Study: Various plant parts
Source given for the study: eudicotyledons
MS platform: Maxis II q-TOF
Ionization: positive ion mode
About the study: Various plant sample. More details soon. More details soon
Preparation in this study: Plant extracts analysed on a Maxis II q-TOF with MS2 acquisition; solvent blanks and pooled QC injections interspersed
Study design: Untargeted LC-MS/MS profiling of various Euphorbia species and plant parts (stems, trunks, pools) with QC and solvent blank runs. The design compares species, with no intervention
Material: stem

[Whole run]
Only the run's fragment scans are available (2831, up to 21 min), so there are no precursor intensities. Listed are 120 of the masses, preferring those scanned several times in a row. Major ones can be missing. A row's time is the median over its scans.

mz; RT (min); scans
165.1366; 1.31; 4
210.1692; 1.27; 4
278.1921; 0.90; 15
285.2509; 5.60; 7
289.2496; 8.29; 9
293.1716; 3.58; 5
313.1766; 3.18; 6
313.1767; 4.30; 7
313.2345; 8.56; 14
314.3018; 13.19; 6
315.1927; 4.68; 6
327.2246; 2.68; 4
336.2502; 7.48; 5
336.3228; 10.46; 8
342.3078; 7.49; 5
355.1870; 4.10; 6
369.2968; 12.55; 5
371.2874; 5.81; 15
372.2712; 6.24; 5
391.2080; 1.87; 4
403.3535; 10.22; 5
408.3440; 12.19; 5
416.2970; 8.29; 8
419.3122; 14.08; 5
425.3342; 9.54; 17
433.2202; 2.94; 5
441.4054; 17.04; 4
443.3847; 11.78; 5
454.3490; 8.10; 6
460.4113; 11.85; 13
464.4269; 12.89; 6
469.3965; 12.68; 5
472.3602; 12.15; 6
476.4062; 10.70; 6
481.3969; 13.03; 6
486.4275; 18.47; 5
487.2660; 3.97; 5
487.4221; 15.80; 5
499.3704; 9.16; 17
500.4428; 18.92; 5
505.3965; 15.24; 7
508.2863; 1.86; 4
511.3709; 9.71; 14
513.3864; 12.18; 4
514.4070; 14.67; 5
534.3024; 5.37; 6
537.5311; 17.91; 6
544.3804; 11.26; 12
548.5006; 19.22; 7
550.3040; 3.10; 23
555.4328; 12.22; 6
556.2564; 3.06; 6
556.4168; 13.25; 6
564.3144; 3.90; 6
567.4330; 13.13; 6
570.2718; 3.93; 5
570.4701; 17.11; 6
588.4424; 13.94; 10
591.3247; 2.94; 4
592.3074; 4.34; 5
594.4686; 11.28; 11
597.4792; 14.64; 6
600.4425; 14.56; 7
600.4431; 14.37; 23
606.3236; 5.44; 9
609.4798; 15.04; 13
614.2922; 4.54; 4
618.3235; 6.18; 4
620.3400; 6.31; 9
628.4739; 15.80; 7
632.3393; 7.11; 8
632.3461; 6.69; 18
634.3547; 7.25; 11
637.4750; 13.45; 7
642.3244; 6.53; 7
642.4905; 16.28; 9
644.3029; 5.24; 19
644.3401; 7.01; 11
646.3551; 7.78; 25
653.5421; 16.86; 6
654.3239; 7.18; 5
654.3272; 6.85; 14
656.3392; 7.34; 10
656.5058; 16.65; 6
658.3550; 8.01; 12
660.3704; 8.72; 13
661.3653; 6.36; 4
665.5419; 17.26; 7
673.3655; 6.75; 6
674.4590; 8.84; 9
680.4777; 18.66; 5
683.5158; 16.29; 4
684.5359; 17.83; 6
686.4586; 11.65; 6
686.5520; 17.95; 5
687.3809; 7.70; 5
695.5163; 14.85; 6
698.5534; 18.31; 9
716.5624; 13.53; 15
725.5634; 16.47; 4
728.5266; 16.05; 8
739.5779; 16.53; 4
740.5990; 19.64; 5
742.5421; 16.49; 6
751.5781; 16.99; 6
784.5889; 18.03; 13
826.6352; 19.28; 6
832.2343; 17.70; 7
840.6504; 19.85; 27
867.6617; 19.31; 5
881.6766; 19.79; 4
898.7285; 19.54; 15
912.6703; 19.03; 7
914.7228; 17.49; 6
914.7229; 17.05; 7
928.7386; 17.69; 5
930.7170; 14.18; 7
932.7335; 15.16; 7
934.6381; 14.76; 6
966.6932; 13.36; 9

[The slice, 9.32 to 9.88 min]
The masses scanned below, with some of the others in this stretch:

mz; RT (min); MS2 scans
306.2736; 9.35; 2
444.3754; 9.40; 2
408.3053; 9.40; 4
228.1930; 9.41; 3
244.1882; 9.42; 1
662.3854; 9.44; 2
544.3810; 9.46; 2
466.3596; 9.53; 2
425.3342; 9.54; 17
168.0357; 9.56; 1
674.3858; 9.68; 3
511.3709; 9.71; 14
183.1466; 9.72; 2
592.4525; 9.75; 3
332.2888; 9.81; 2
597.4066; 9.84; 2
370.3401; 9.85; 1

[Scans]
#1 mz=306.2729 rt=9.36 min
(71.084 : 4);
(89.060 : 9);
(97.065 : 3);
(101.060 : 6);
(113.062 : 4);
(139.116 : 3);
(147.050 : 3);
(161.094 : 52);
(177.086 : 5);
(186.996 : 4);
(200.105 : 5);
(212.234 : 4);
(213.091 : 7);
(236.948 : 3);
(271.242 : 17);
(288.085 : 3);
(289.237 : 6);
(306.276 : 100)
Small ions: 89.060 C4H9O2+, 71.084 C5H11+. Possible markers: 89.060 (polyethylene glycol unit). No formula scored well. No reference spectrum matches.

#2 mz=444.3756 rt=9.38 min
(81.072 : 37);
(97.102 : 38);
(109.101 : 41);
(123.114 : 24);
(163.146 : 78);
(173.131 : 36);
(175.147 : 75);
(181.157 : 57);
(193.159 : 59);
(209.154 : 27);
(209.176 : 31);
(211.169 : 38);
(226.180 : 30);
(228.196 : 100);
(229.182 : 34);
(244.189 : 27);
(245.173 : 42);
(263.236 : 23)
Small ions: 97.102 C7H13+. No formula scored well. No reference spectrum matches.

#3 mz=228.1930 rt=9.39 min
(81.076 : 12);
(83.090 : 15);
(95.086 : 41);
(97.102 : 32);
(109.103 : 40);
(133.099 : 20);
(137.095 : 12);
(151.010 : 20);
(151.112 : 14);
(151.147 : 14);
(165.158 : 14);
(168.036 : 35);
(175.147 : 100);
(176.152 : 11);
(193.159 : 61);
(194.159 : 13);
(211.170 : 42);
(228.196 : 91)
Likely formula C13H22O2 ([M+NH4]+, ion C13H26NO2+).
Peak assignments:
228.196 C13H26NO2+ precursor
211.170 C13H23O2+
193.159 C13H21O+
175.147 C13H19+
151.147 C11H19+
151.112 C10H15O+
133.099 C10H13+
97.102 C7H13+
95.086 C7H11+

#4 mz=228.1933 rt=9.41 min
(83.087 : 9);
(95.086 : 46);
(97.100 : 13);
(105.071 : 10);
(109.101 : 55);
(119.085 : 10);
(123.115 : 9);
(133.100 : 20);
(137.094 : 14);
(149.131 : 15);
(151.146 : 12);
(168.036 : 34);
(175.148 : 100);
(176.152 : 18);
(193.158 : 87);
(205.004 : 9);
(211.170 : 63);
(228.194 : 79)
Composition C13H26NO2+; not identified further. Likely class: Fatty Acyls.
Peak assignments:
228.194 C13H26NO2+ precursor
211.170 C13H23O2+
193.158 C13H21O+
175.148 C13H19+
151.146 C11H19+
149.131 C11H17+
133.100 C10H13+
123.115 C9H15+
119.085 C9H11+
109.101 C8H13+
105.071 C8H9+
97.100 C7H13+
95.086 C7H11+
83.087 C6H11+

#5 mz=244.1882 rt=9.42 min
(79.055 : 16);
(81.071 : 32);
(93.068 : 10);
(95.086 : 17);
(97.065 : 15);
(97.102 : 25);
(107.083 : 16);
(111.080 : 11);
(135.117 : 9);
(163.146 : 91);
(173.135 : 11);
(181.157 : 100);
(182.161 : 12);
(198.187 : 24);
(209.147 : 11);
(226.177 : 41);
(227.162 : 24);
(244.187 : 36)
Best ion formula, uncertain: C13H26NO3+. A better scan would help confirm this.
Peak assignments:
244.187 C13H26NO3+ precursor
227.162 C13H23O3+
226.177 C13H24NO2+
198.187 C12H24NO+
181.157 C12H21O+
163.146 C12H19+
135.117 C10H15+
111.080 C7H11O+
97.102 C7H13+
97.065 C6H9O+
95.086 C7H11+
93.068 C7H9+
81.071 C6H9+
79.055 C6H7+

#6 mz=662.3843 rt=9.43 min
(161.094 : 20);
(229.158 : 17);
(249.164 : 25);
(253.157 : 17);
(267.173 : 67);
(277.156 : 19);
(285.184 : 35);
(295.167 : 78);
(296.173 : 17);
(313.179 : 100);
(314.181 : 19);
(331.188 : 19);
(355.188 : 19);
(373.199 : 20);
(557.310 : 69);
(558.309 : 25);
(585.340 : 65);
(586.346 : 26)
Composition C36H56NO10+; not identified further.
Peak assignments:
585.340 C34H49O8+
558.309 C31H44NO8+
557.310 C32H45O8+
373.199 C22H29O5+
355.188 C22H27O4+
331.188 C20H27O4+
313.179 C20H25O3+
295.167 C20H23O2+
285.184 C19H25O2+
277.156 C20H21O+
267.173 C19H23O+
253.157 C18H21O+
249.164 C19H21+
229.158 C16H21O+
161.094 C11H13O+

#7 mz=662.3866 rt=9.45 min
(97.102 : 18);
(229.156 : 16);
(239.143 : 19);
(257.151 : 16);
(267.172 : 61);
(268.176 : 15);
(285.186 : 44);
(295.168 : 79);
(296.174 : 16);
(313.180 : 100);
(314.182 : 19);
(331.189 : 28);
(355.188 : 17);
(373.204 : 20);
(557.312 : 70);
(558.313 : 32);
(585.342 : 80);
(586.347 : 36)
Likely formula C36H52O10 ([M+NH4]+, ion C36H56NO10+).
Peak assignments:
585.342 C34H49O8+
557.312 C32H45O8+
355.188 C22H27O4+
331.189 C20H27O4+
313.180 C20H25O3+
295.168 C20H23O2+
285.186 C19H25O2+
267.172 C19H23O+
257.151 C17H21O2+
239.143 C17H19O+
229.156 C16H21O+
97.102 C7H13+

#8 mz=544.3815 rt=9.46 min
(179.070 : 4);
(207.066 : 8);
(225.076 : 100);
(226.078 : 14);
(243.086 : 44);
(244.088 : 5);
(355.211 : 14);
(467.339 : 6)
Likely formula C29H50O8 ([M+NH4]+, ion C29H54NO8+). Likely class: Carboxylic acids and derivatives.
Peak assignments:
467.339 C27H47O6+
355.211 C19H31O6+
243.086 C11H15O6+
225.076 C11H13O5+
207.066 C11H11O4+
179.070 C10H11O3+

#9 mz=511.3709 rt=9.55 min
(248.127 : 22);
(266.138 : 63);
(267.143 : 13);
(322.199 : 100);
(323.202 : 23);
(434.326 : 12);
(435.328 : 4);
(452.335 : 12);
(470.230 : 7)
Best ion formula, uncertain: C28H51N2O6+.
Peak assignments:
452.335 C26H46NO5+
434.326 C26H44NO4+
322.199 C18H28NO4+
266.138 C14H20NO4+
248.127 C14H18NO3+

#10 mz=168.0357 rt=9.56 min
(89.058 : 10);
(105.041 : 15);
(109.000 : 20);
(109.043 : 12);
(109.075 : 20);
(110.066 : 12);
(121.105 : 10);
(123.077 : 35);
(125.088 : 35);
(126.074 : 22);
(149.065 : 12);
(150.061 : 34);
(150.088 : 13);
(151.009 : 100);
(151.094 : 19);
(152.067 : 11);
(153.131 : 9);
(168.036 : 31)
Losses from the precursor: NH3 to 151.009. Small ions: 89.058 C4H9O2+. No formula scored well. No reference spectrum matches.

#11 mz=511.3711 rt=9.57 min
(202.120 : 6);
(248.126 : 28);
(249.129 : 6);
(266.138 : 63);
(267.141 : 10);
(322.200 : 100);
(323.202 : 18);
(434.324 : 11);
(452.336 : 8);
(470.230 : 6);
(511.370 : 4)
Best ion formula, uncertain: C28H51N2O6+.
Peak assignments:
511.370 C28H51N2O6+ precursor
452.336 C26H46NO5+
434.324 C26H44NO4+
322.200 C18H28NO4+
266.138 C14H20NO4+
248.126 C14H18NO3+
202.120 C13H16NO+

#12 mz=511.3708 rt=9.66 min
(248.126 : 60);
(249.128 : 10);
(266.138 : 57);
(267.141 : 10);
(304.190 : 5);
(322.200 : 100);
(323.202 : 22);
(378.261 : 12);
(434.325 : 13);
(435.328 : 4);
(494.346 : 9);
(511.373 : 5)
Best ion formula, uncertain: C28H51N2O6+.
Peak assignments:
511.373 C28H51N2O6+ precursor
494.346 C28H48NO6+
434.325 C26H44NO4+
378.261 C22H36NO4+
322.200 C18H28NO4+
266.138 C14H20NO4+
248.126 C14H18NO3+

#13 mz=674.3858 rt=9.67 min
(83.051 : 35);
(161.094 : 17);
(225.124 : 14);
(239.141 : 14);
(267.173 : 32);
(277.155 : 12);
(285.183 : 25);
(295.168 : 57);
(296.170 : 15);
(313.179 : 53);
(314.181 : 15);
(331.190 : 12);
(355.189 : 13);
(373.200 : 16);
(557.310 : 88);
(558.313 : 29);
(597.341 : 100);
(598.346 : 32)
Ranked ion formulas (unconfirmed): C30H61NO13P+ 0.11. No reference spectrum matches.

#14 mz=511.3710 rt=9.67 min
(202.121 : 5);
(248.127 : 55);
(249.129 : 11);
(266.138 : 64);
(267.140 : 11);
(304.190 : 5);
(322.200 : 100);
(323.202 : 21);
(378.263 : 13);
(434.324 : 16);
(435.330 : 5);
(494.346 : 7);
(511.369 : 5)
Best ion formula, uncertain: C28H51N2O6+.
Peak assignments:
511.369 C28H51N2O6+ precursor
494.346 C28H48NO6+
434.324 C26H44NO4+
378.263 C22H36NO4+
322.200 C18H28NO4+
266.138 C14H20NO4+
248.127 C14H18NO3+
202.121 C13H16NO+

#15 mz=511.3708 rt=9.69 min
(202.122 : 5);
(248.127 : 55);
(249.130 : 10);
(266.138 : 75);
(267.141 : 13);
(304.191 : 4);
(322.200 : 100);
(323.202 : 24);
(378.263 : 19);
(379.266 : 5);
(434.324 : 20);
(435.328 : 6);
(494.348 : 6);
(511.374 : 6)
Best ion formula, uncertain: C28H51N2O6+.
Peak assignments:
511.374 C28H51N2O6+ precursor
494.348 C28H48NO6+
434.324 C26H44NO4+
378.263 C22H36NO4+
322.200 C18H28NO4+
266.138 C14H20NO4+
248.127 C14H18NO3+
202.122 C13H16NO+

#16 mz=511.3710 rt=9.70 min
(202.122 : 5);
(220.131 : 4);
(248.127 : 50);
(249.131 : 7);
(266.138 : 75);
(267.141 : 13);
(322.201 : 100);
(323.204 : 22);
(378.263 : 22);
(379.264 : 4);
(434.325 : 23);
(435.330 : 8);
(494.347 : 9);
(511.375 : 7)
Best ion formula, uncertain: C28H51N2O6+.
Peak assignments:
511.375 C28H51N2O6+ precursor
494.347 C28H48NO6+
434.325 C26H44NO4+
378.263 C22H36NO4+
322.201 C18H28NO4+
266.138 C14H20NO4+
248.127 C14H18NO3+
202.122 C13H16NO+

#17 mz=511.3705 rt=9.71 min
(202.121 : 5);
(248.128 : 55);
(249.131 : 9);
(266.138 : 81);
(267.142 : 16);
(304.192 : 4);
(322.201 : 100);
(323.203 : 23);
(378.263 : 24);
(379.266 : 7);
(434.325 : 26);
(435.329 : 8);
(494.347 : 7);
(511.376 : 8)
Best ion formula, uncertain: C28H51N2O6+.
Peak assignments:
511.376 C28H51N2O6+ precursor
494.347 C28H48NO6+
434.325 C26H44NO4+
378.263 C22H36NO4+
322.201 C18H28NO4+
266.138 C14H20NO4+
248.128 C14H18NO3+
202.121 C13H16NO+

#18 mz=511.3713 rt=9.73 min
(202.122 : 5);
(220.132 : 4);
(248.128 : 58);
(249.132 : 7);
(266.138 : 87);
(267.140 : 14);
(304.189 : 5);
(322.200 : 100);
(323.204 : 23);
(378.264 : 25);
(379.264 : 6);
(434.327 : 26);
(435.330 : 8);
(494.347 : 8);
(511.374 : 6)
Best ion formula, uncertain: C28H51N2O6+.
Peak assignments:
511.374 C28H51N2O6+ precursor
494.347 C28H48NO6+
434.327 C26H44NO4+
379.264 C26H35O2+
378.264 C22H36NO4+
322.200 C18H28NO4+
266.138 C14H20NO4+
248.128 C14H18NO3+
220.132 C13H18NO2+
202.122 C13H16NO+

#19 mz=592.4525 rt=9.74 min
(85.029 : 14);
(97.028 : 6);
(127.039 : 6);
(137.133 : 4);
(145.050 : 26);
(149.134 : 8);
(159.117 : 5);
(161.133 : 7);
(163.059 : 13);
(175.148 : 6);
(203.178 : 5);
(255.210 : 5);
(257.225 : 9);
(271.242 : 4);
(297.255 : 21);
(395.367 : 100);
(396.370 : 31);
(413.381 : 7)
Likely Stigmasterol glucoside, CCC(C=CC(C)C1CCC2C3CC=C4CC(OC5OC(CO)C(O)C(O)C5O)CCC4(C)C3CCC12C)C(C)C or a close isomer (C35H58O6, [M+NH4]+).
Chance of each structure for C35H58O6 [M+NH4]+:
Stigmasterol glucoside, CCC(C=CC(C)C1CCC2C3CC=C4CC(OC5OC(CO)C(O)C(O)C5O)CCC4(C)C3CCC12C)C(C)C, p=0.38
not listed, p=0.62
Peak assignments:
413.381 C29H49O+
395.367 C29H47+
297.255 C22H33+
271.242 C20H31+
257.225 C19H29+
255.210 C19H27+
203.178 C15H23+
175.148 C13H19+
163.059 C6H11O5+
161.133 C12H17+
159.117 C12H15+
149.134 C11H17+
145.050 C6H9O4+
137.133 C10H17+
127.039 C6H7O3+
97.028 C5H5O2+
85.029 C4H5O2+

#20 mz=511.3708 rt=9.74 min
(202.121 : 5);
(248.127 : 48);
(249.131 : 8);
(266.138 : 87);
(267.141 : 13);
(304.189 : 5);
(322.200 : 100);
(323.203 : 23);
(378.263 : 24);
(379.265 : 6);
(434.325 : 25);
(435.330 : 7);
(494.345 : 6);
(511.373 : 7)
Best ion formula, uncertain: C28H51N2O6+.
Peak assignments:
511.373 C28H51N2O6+ precursor
494.345 C28H48NO6+
434.325 C26H44NO4+
378.263 C22H36NO4+
322.200 C18H28NO4+
266.138 C14H20NO4+
248.127 C14H18NO3+
202.121 C13H16NO+

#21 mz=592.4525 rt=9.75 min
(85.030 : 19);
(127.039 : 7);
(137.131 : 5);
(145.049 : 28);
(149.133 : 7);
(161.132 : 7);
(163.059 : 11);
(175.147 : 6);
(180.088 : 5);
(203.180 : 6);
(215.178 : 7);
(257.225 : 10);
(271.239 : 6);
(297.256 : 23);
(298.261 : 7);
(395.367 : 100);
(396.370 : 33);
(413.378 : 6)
Stigmasterol glucoside, CCC(C=CC(C)C1CCC2C3CC=C4CC(OC5OC(CO)C(O)C(O)C5O)CCC4(C)C3CCC12C)C(C)C or a close isomer (C35H58O6, [M+NH4]+).
Chance of each structure for C35H58O6 [M+NH4]+:
Stigmasterol glucoside, CCC(C=CC(C)C1CCC2C3CC=C4CC(OC5OC(CO)C(O)C(O)C5O)CCC4(C)C3CCC12C)C(C)C, p=0.41
not listed, p=0.59
Peak assignments:
413.378 C29H49O+
395.367 C29H47+
297.256 C22H33+
271.239 C20H31+
257.225 C19H29+
215.178 C16H23+
203.180 C15H23+
180.088 C6H14NO5+
175.147 C13H19+
163.059 C6H11O5+
161.132 C12H17+
149.133 C11H17+
145.049 C6H9O4+
137.131 C10H17+
127.039 C6H7O3+

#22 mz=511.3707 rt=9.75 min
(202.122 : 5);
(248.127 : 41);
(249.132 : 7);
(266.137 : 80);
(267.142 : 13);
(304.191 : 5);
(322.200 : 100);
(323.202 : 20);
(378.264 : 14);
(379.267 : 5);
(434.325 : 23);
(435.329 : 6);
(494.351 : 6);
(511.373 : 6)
Best ion formula, uncertain: C28H51N2O6+.
Peak assignments:
511.373 C28H51N2O6+ precursor
494.351 C28H48NO6+
434.325 C26H44NO4+
378.264 C22H36NO4+
322.200 C18H28NO4+
266.137 C14H20NO4+
248.127 C14H18NO3+
202.122 C13H16NO+

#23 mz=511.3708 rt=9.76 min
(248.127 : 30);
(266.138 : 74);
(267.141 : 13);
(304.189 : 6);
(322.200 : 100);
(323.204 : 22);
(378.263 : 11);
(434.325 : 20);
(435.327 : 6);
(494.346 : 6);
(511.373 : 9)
Best ion formula, uncertain: C28H51N2O6+.
Peak assignments:
511.373 C28H51N2O6+ precursor
494.346 C28H48NO6+
434.325 C26H44NO4+
378.263 C22H36NO4+
322.200 C18H28NO4+
266.138 C14H20NO4+
248.127 C14H18NO3+

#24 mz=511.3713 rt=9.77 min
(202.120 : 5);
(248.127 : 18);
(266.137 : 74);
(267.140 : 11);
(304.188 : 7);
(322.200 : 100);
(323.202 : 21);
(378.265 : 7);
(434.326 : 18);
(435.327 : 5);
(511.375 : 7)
Best ion formula, uncertain: C28H51N2O6+.
Peak assignments:
511.375 C28H51N2O6+ precursor
434.326 C26H44NO4+
378.265 C22H36NO4+
322.200 C18H28NO4+
266.137 C14H20NO4+
248.127 C14H18NO3+

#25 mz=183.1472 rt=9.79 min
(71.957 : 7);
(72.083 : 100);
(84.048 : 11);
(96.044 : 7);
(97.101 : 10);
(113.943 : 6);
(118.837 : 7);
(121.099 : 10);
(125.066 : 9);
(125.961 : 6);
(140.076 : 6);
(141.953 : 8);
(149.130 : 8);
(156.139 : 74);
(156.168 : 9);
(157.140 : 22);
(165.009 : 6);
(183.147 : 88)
Best ion formula, uncertain: C10H19N2O+. A better scan would help confirm this.

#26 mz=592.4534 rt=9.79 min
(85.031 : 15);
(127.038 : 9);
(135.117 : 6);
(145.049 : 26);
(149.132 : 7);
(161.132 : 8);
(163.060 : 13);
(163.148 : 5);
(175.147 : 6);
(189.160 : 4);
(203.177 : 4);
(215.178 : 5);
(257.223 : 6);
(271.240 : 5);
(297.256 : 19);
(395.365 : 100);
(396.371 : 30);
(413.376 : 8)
Likely Stigmasterol glucoside, CCC(C=CC(C)C1CCC2C3CC=C4CC(OC5OC(CO)C(O)C(O)C5O)CCC4(C)C3CCC12C)C(C)C or a close isomer (C35H58O6, [M+NH4]+).
Chance of each structure for C35H58O6 [M+NH4]+:
Stigmasterol glucoside, CCC(C=CC(C)C1CCC2C3CC=C4CC(OC5OC(CO)C(O)C(O)C5O)CCC4(C)C3CCC12C)C(C)C, p=0.38
not listed, p=0.62
Peak assignments:
413.376 C29H49O+
395.365 C29H47+
297.256 C22H33+
271.240 C20H31+
215.178 C16H23+
203.177 C15H23+
175.147 C13H19+
163.148 C12H19+
163.060 C6H11O5+
161.132 C12H17+
149.132 C11H17+
145.049 C6H9O4+
135.117 C10H15+
127.038 C6H7O3+

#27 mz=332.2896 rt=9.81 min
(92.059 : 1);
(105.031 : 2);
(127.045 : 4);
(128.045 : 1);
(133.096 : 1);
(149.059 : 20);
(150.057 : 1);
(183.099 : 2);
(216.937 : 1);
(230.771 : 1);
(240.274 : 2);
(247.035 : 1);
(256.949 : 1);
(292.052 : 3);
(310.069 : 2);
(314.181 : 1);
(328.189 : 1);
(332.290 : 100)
Composition C20H39NNaO+; not identified further. Another ion of the same compound would help confirm this.

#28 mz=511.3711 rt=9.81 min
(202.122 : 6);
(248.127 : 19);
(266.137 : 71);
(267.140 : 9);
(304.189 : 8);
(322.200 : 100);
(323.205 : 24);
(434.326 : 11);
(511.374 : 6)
Best ion formula, uncertain: C28H51N2O6+.
Peak assignments:
511.374 C28H51N2O6+ precursor
434.326 C26H44NO4+
322.200 C18H28NO4+
266.137 C14H20NO4+
248.127 C14H18NO3+
202.122 C13H16NO+

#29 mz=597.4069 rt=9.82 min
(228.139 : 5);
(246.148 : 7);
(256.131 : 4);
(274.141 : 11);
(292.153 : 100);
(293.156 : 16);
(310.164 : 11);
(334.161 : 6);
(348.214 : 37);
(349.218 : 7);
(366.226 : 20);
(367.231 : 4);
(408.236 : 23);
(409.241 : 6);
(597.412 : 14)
Best ion formula, uncertain: C35H58NaO6+. Another ion of the same compound would help confirm this. Much of the strong signal is not assigned to this ion.

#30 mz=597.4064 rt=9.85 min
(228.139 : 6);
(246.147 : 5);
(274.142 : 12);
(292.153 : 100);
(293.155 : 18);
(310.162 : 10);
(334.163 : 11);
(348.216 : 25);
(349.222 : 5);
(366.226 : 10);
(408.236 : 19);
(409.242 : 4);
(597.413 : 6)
Best ion formula, uncertain: C35H58NaO6+. Another ion of the same compound would help confirm this. Much of the strong signal is not assigned to this ion.

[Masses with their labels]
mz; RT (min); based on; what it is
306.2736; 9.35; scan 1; unknown
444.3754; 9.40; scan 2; unknown
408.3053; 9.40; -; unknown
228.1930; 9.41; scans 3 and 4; probably C13H22O2 [M+NH4]+
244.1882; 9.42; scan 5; tentatively C13H26NO3+
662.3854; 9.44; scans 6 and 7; probably C36H52O10 [M+NH4]+
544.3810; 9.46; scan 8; probably C29H50O8 [M+NH4]+
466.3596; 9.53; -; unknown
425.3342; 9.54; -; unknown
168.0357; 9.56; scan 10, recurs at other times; unknown (perhaps background, or a peak's tail)
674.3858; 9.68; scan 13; unknown
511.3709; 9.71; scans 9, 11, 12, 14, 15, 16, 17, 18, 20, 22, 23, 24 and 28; tentatively C28H51N2O6+
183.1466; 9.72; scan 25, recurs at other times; tentatively C10H19N2O+ (perhaps background, or a peak's tail)
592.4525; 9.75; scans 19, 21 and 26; likely Stigmasterol glucoside or an isomer, C35H58O6 [M+NH4]+
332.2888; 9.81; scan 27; probably C20H39NNaO+
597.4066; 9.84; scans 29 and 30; tentatively C35H58NaO6+ (the spectrum may be mixed)
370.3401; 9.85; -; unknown